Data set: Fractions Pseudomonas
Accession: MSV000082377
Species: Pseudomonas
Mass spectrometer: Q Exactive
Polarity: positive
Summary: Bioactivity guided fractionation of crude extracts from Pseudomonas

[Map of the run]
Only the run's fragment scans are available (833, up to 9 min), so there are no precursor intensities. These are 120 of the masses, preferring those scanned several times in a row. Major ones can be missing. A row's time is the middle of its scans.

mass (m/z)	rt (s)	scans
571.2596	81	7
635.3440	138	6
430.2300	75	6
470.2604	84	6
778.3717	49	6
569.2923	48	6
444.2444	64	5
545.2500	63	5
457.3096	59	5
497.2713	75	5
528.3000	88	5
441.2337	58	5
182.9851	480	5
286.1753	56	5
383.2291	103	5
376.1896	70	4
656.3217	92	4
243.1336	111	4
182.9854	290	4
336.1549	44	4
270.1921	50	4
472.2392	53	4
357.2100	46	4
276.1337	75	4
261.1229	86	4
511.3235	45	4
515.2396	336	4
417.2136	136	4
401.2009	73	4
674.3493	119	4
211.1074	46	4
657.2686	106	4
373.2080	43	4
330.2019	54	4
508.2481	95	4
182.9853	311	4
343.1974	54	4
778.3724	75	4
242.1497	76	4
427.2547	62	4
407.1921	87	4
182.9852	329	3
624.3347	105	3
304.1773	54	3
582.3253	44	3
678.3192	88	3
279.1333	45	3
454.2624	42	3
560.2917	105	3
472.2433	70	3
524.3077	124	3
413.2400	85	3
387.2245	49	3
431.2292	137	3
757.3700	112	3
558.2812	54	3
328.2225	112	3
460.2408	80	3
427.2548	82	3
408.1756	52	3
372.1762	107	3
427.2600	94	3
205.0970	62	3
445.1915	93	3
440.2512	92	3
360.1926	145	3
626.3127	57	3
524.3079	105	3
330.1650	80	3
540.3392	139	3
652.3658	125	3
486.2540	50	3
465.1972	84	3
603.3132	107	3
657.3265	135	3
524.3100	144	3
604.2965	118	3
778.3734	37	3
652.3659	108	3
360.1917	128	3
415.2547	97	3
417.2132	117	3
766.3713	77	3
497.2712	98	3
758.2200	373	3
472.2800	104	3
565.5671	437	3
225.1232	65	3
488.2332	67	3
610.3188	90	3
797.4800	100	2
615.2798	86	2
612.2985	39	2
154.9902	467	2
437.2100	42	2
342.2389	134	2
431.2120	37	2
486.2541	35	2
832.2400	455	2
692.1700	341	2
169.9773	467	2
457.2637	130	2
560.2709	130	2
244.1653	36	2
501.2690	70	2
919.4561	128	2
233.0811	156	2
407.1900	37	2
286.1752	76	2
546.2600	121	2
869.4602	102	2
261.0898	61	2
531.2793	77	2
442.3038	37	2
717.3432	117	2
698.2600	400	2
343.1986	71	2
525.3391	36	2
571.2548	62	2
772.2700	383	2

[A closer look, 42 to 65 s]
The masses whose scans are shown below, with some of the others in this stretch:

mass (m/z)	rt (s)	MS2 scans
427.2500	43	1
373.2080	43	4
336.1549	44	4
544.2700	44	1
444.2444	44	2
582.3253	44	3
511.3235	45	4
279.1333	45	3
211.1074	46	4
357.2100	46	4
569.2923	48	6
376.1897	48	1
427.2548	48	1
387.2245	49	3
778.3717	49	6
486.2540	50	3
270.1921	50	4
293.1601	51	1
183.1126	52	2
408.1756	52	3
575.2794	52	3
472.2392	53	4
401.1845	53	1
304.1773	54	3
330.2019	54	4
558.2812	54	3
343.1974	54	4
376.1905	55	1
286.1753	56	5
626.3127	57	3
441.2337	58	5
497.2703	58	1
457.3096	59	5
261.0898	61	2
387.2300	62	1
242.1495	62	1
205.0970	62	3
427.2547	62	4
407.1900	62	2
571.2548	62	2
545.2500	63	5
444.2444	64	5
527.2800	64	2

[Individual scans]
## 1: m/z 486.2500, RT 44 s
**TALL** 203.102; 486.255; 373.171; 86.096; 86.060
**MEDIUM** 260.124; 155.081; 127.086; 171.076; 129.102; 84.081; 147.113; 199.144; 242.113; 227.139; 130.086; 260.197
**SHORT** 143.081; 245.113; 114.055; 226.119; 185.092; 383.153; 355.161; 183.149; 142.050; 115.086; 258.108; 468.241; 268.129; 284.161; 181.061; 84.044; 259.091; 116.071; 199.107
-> Low-mass fragments fit 114.055 C5H8NO2+, 86.096 C5H12N+, 86.060 C4H8NO+, 84.081 C5H10N+. Possible markers: 86.096 (leucine or isoleucine immonium), 84.081 (lysine or pipecolate immonium).

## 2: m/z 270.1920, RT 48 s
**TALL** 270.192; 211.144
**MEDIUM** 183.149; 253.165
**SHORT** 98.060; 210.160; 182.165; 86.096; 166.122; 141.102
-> Peaks explained: 253.165 C12H21N4O2+, 211.144 C11H19N2O2+, 183.149 C10H19N2O+. Composition C12H24N5O2+; not identified further. Estimated probability 1.00. Likely class: Carboxylic acids and derivatives.

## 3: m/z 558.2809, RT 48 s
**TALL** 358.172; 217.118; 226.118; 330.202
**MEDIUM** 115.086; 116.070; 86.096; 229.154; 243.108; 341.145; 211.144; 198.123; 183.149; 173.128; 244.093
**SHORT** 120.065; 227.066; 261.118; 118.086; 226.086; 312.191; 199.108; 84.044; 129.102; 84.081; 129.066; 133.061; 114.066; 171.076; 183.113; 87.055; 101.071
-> Low-mass fragments fit 120.065 C4H10NO3+, 118.086 C5H12NO2+, 116.070 C5H10NO2+, 115.086 C5H11N2O+, 86.096 C5H12N+. Possible markers: 86.096 (leucine or isoleucine immonium).

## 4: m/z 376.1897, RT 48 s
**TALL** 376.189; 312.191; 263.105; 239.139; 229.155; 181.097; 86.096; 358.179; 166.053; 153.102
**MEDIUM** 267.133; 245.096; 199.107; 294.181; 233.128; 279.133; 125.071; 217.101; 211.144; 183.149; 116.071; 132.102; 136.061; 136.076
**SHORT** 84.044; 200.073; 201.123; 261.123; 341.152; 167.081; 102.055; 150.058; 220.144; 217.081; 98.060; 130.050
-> Fragment formulas: 312.191 C15H26N3O4+, 263.105 C10H19N2O4S+. Likely formula C16H29N3O5S ([M+H]+, ion C16H30N3O5S+). Estimated probability 1.00.
Candidates for C16H29N3O5S [M+H]+, with the chance of each:
- CC(C)CC(NC(=O)C1CCCN1C(=O)C(N)CCS(C)=O)C(=O)O (in silico): 0.13
- CCC(C)C(NC(=O)C1CCCN1C(=O)C(N)CCS(C)=O)C(=O)O (in silico): 0.09
- none of these: 0.78

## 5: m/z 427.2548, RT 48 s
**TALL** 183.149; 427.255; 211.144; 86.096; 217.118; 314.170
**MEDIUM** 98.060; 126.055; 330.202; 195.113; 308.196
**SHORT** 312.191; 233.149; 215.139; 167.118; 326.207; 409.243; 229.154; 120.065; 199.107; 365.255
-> Fragment formulas: 211.144 C11H19N2O2+, 183.149 C10H19N2O+. Likely formula C20H34N4O6 ([M+H]+, ion C20H35N4O6+). Estimated probability 1.00. Likely class: Polypeptides.
Candidates for C20H34N4O6 [M+H]+, with the chance of each:
- CC(C)CC(NC(=O)C1CCCN1C(=O)C1CCCN1)C(=O)NC(C(=O)O)C(C)O (in silico): 0.10
- CCC(C)C(NC(=O)C1CCCN1C(=O)C1CCCN1)C(=O)NC(C(=O)O)C(C)O (in silico): 0.06
- none of these: 0.84

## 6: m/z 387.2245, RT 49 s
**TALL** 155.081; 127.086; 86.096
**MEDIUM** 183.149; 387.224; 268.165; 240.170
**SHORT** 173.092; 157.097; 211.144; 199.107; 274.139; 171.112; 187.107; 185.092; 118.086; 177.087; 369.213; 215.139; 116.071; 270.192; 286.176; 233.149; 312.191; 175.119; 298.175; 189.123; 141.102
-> Likely formula C17H30N4O6 ([M+H]+, ion C17H31N4O6+). Estimated probability 0.93. Likely class: Polypeptides.

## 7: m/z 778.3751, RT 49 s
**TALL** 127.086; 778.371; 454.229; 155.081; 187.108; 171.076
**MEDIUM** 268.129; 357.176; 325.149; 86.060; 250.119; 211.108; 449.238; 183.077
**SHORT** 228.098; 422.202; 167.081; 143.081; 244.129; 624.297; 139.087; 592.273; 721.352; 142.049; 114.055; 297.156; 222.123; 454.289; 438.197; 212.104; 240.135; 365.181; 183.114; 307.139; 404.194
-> Assigned ions: 187.108 C8H15N2O3+, 155.081 C7H11N2O2+, 127.086 C6H11N2O+. Likely formula C34H51N9O12 ([M+H]+, ion C34H52N9O12+). Estimated probability 0.94. Likely class: Polypeptides.
Candidates for C34H51N9O12 [M+H]+, with the chance of each:
- CC(NC(=O)C1CCCN1C(=O)CNC(=O)C1CC(O)CN1C(=O)C1CCCN1C(=O)CNC(=O)C1CC(O)CN1C(=O)C1CCCN1C(=O)CN)C(=O)O (in silico): 0.18
- none of these: 0.82

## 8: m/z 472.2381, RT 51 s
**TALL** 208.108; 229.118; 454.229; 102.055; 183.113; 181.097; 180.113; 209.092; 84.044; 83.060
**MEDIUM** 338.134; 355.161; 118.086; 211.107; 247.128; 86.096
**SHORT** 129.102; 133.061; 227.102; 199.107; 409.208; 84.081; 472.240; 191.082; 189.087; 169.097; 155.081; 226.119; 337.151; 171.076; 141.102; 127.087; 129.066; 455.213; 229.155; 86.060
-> Fragments: 454.229 C20H32N5O7+, 229.118 C10H17N2O4+, 208.108 C10H14N3O2+, 102.055 C4H8NO2+. Likely formula C20H33N5O8 ([M+H]+, ion C20H34N5O8+). Estimated probability 0.72.
Candidates for C20H33N5O8 [M+H]+, with the chance of each:
- CC(C)C(NC(=O)C(CCC(=O)O)NC(=O)C1CCCN1C(=O)C(N)CCC(N)=O)C(=O)O (in silico): 0.13
- CC(C)C(NC(=O)C(CCC(=O)O)NC(=O)C(CCC(N)=O)NC(=O)C1CCCN1)C(=O)O (in silico): 0.03
- none of these: 0.84

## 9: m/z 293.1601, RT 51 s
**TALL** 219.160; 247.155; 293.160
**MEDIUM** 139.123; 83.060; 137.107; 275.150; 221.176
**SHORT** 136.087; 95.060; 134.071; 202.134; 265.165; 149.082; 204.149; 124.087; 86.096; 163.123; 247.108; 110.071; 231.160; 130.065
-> Peaks explained: 275.150 C14H19N4O2+, 247.155 C13H19N4O+, 219.160 C12H19N4+, 139.123 C8H15N2+, 137.107 C8H13N2+, 83.060 C4H7N2+. Composition C14H21N4O3+; not identified further. Estimated probability 0.99. Likely class: Carboxylic acids and derivatives.
Candidates for C14H20N4O3 [M+H]+, with the chance of each:
- CC(C)CC1NC=CN(C(Cc2cnc[nH]2)C(=O)O)C1=O (in silico): 0.10
- none of these: 0.90

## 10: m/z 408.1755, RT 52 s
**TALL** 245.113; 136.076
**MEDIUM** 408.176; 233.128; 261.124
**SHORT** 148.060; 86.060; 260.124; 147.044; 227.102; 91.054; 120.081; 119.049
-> Assigned product ions: 245.113 C10H17N2O5+, 233.128 C13H17N2O2+, 136.076 C8H10NO+. [M+H]+ of C19H25N3O7; probably Tyr-Pro-Glu, NC(Cc1ccc(O)cc1)C(=O)N1CCCC1C(=O)NC(CCC(=O)O)C(=O)O or a near isomer. Estimated probability 0.77. Likely class: Polypeptides.

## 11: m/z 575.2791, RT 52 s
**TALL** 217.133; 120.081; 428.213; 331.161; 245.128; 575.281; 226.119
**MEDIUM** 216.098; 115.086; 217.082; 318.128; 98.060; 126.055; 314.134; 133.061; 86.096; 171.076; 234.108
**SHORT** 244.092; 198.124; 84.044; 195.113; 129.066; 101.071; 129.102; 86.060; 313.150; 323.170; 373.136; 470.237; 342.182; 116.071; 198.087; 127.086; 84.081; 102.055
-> Fragments: 428.213 C18H30N5O7+, 331.161 C13H23N4O6+, 245.128 C14H17N2O2+, 226.119 C10H16N3O3+, 217.133 C13H17N2O+, 120.081 C8H10N+. [M+H]+ of C27H38N6O8; probably NC(=O)CCC(NC(=O)C1CCCN1C(=O)C1CCCN1C(=O)C(N)Cc1ccccc1)C(=O)NC(CO)C(=O)O or a near isomer. Estimated probability 0.79. Likely class: Polypeptides.

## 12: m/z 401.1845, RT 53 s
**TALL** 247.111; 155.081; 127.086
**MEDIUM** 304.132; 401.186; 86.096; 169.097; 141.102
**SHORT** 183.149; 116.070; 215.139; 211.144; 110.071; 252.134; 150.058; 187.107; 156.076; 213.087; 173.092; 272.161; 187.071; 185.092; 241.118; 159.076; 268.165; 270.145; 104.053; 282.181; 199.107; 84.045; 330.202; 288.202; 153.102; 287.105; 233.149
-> Fragments: 247.111 C10H19N2O3S+, 155.081 C7H11N2O2+. Likely formula C17H28N4O5S ([M+H]+, ion C17H29N4O5S+). Estimated probability 0.93. Likely class: Polypeptides.
Candidates for C17H28N4O5S [M+H]+, with the chance of each:
- CSCCC(NC(=O)C1CCCN1C(=O)CNC(=O)C1CCCN1)C(=O)O (in silico): 0.22
- none of these: 0.78

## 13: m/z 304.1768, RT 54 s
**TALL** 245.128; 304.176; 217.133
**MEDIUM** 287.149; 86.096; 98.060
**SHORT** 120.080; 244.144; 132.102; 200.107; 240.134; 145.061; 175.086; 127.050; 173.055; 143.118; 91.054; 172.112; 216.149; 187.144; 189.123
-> Fragments: 287.149 C15H19N4O2+, 245.128 C14H17N2O2+, 217.133 C13H17N2O+, 86.096 C5H12N+. [M+H]+ of C15H21N5O2; probably N=C(N)NCCCC1NC(=O)C(Cc2ccccc2)NC1=O or a near isomer. Estimated probability 0.72. Likely class: Carboxylic acids and derivatives.

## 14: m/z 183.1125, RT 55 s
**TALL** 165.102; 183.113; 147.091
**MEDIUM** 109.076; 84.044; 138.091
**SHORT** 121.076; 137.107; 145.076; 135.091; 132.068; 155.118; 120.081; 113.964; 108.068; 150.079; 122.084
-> Assigned ions: 165.102 C9H13N2O+, 147.091 C9H11N2+, 109.076 C6H9N2+, 84.044 C4H6NO+. Composition C9H15N2O2+; not identified further. Estimated probability 0.95.

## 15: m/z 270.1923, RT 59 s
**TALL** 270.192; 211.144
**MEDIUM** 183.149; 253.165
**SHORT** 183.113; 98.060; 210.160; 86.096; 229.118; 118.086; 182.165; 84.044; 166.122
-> Fragment formulas: 253.165 C12H21N4O2+, 211.144 C11H19N2O2+, 183.149 C10H19N2O+. [M+H]+ of C12H23N5O2; a weak lead is cyclo(L-Leu-Arg), CC(C)CC1NC(=O)C(CCCNC(=N)N)NC1=O or something close to it. Estimated probability 0.50. Likely class: Carboxylic acids and derivatives.
Candidates for C12H23N5O2 [M+H]+, with the chance of each:
- cyclo(L-Leu-Arg), CC(C)CC1NC(=O)C(CCCNC(=N)N)NC1=O: 0.42
- CCC(C)C1NC(=O)C(CCCNC(=N)N)NC1=O (in silico): 0.08
- none of these: 0.50

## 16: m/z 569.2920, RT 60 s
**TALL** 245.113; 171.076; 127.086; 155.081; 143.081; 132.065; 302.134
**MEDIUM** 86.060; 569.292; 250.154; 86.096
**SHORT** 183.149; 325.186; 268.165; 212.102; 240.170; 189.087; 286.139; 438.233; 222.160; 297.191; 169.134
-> Ion formula probably C25H41N6O9+. Estimated probability 0.65.
Candidates for C25H40N6O9 [M+H]+, with the chance of each:
- CC(C)CC(NC(=O)C1CCCN1C(=O)CN)C(=O)NCC(=O)N1CC(O)CC1C(=O)N1CC(O)CC1C(=O)O (in silico): 0.14
- none of these: 0.86

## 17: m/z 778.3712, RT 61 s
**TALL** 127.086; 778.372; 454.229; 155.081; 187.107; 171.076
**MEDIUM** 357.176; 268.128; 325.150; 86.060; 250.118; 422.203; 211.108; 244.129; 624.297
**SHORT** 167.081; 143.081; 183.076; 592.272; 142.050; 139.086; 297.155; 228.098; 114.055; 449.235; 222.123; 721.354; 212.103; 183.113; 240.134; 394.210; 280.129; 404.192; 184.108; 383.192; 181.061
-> Assigned ions: 187.107 C8H15N2O3+, 171.076 C7H11N2O3+, 155.081 C7H11N2O2+, 127.086 C6H11N2O+. Likely formula C34H51N9O12 ([M+H]+, ion C34H52N9O12+). Estimated probability 0.94. Likely class: Polypeptides.
Candidates for C34H51N9O12 [M+H]+, with the chance of each:
- CC(NC(=O)C1CCCN1C(=O)CNC(=O)C1CC(O)CN1C(=O)C1CCCN1C(=O)CNC(=O)C1CC(O)CN1C(=O)C1CCCN1C(=O)CN)C(=O)O (in silico): 0.18
- none of these: 0.82

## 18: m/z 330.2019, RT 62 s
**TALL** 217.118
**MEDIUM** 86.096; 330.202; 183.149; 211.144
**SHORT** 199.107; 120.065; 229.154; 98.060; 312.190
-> Likely formula C15H27N3O5 ([M+H]+, ion C15H28N3O5+). Estimated probability 1.00. Likely class: Carboxylic acids and derivatives.

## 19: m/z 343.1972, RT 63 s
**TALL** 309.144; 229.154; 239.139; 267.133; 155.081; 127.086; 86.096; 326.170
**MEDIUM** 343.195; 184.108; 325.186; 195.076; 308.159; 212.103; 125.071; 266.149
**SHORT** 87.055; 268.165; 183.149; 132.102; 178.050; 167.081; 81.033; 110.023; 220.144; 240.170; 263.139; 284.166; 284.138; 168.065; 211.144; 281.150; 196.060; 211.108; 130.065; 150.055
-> Fragment formulas: 267.133 C13H19N2O4+, 239.139 C12H19N2O3+, 229.154 C11H21N2O3+, 155.081 C7H11N2O2+. Ion formula probably C15H27N4O5+. Estimated probability 0.77.

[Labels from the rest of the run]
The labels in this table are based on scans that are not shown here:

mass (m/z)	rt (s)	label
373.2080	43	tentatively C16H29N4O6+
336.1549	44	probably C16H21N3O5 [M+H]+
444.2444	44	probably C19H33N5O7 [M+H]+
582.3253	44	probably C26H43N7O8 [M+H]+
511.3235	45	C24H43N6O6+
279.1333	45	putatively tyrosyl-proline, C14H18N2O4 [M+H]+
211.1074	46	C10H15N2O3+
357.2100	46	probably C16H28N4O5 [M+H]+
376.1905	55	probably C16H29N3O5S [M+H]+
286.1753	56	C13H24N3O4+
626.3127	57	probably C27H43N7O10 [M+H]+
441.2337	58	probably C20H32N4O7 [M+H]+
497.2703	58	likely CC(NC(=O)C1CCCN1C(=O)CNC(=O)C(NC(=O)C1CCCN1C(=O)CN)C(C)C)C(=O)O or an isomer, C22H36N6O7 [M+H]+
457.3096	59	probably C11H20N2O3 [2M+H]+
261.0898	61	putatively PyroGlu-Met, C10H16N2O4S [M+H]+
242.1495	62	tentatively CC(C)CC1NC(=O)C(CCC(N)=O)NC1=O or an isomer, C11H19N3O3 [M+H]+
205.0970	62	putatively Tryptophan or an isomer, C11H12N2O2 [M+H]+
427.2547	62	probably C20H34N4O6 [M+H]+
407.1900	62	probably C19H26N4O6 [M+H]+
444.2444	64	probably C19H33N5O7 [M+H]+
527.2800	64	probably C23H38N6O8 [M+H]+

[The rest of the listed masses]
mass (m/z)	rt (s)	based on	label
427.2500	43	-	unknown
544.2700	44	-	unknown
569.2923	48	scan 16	tentatively C25H41N6O9+
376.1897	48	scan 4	probably C16H29N3O5S [M+H]+
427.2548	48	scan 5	probably C20H34N4O6 [M+H]+
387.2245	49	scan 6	probably C17H30N4O6 [M+H]+
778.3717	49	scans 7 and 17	probably C34H51N9O12 [M+H]+
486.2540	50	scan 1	unknown
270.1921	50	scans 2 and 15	tentatively cyclo(L-Leu-Arg) or an isomer, C12H23N5O2 [M+H]+
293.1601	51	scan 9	C14H21N4O3+
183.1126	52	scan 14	C9H15N2O2+
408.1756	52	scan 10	likely Tyr-Pro-Glu or an isomer, C19H25N3O7 [M+H]+
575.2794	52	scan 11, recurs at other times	likely NC(=O)CCC(NC(=O)C1CCCN1C(=O)C1CCCN1C(=O)C(N)Cc1ccccc1)C(=O)NC(CO)C(=O)O or an isomer, C27H38N6O8 [M+H]+ (perhaps background, or a peak's tail)
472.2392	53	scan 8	probably C20H33N5O8 [M+H]+
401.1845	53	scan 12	probably C17H28N4O5S [M+H]+
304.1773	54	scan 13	likely N=C(N)NCCCC1NC(=O)C(Cc2ccccc2)NC1=O or an isomer, C15H21N5O2 [M+H]+
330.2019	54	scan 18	probably C15H27N3O5 [M+H]+
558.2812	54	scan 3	unknown
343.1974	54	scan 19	tentatively C15H27N4O5+
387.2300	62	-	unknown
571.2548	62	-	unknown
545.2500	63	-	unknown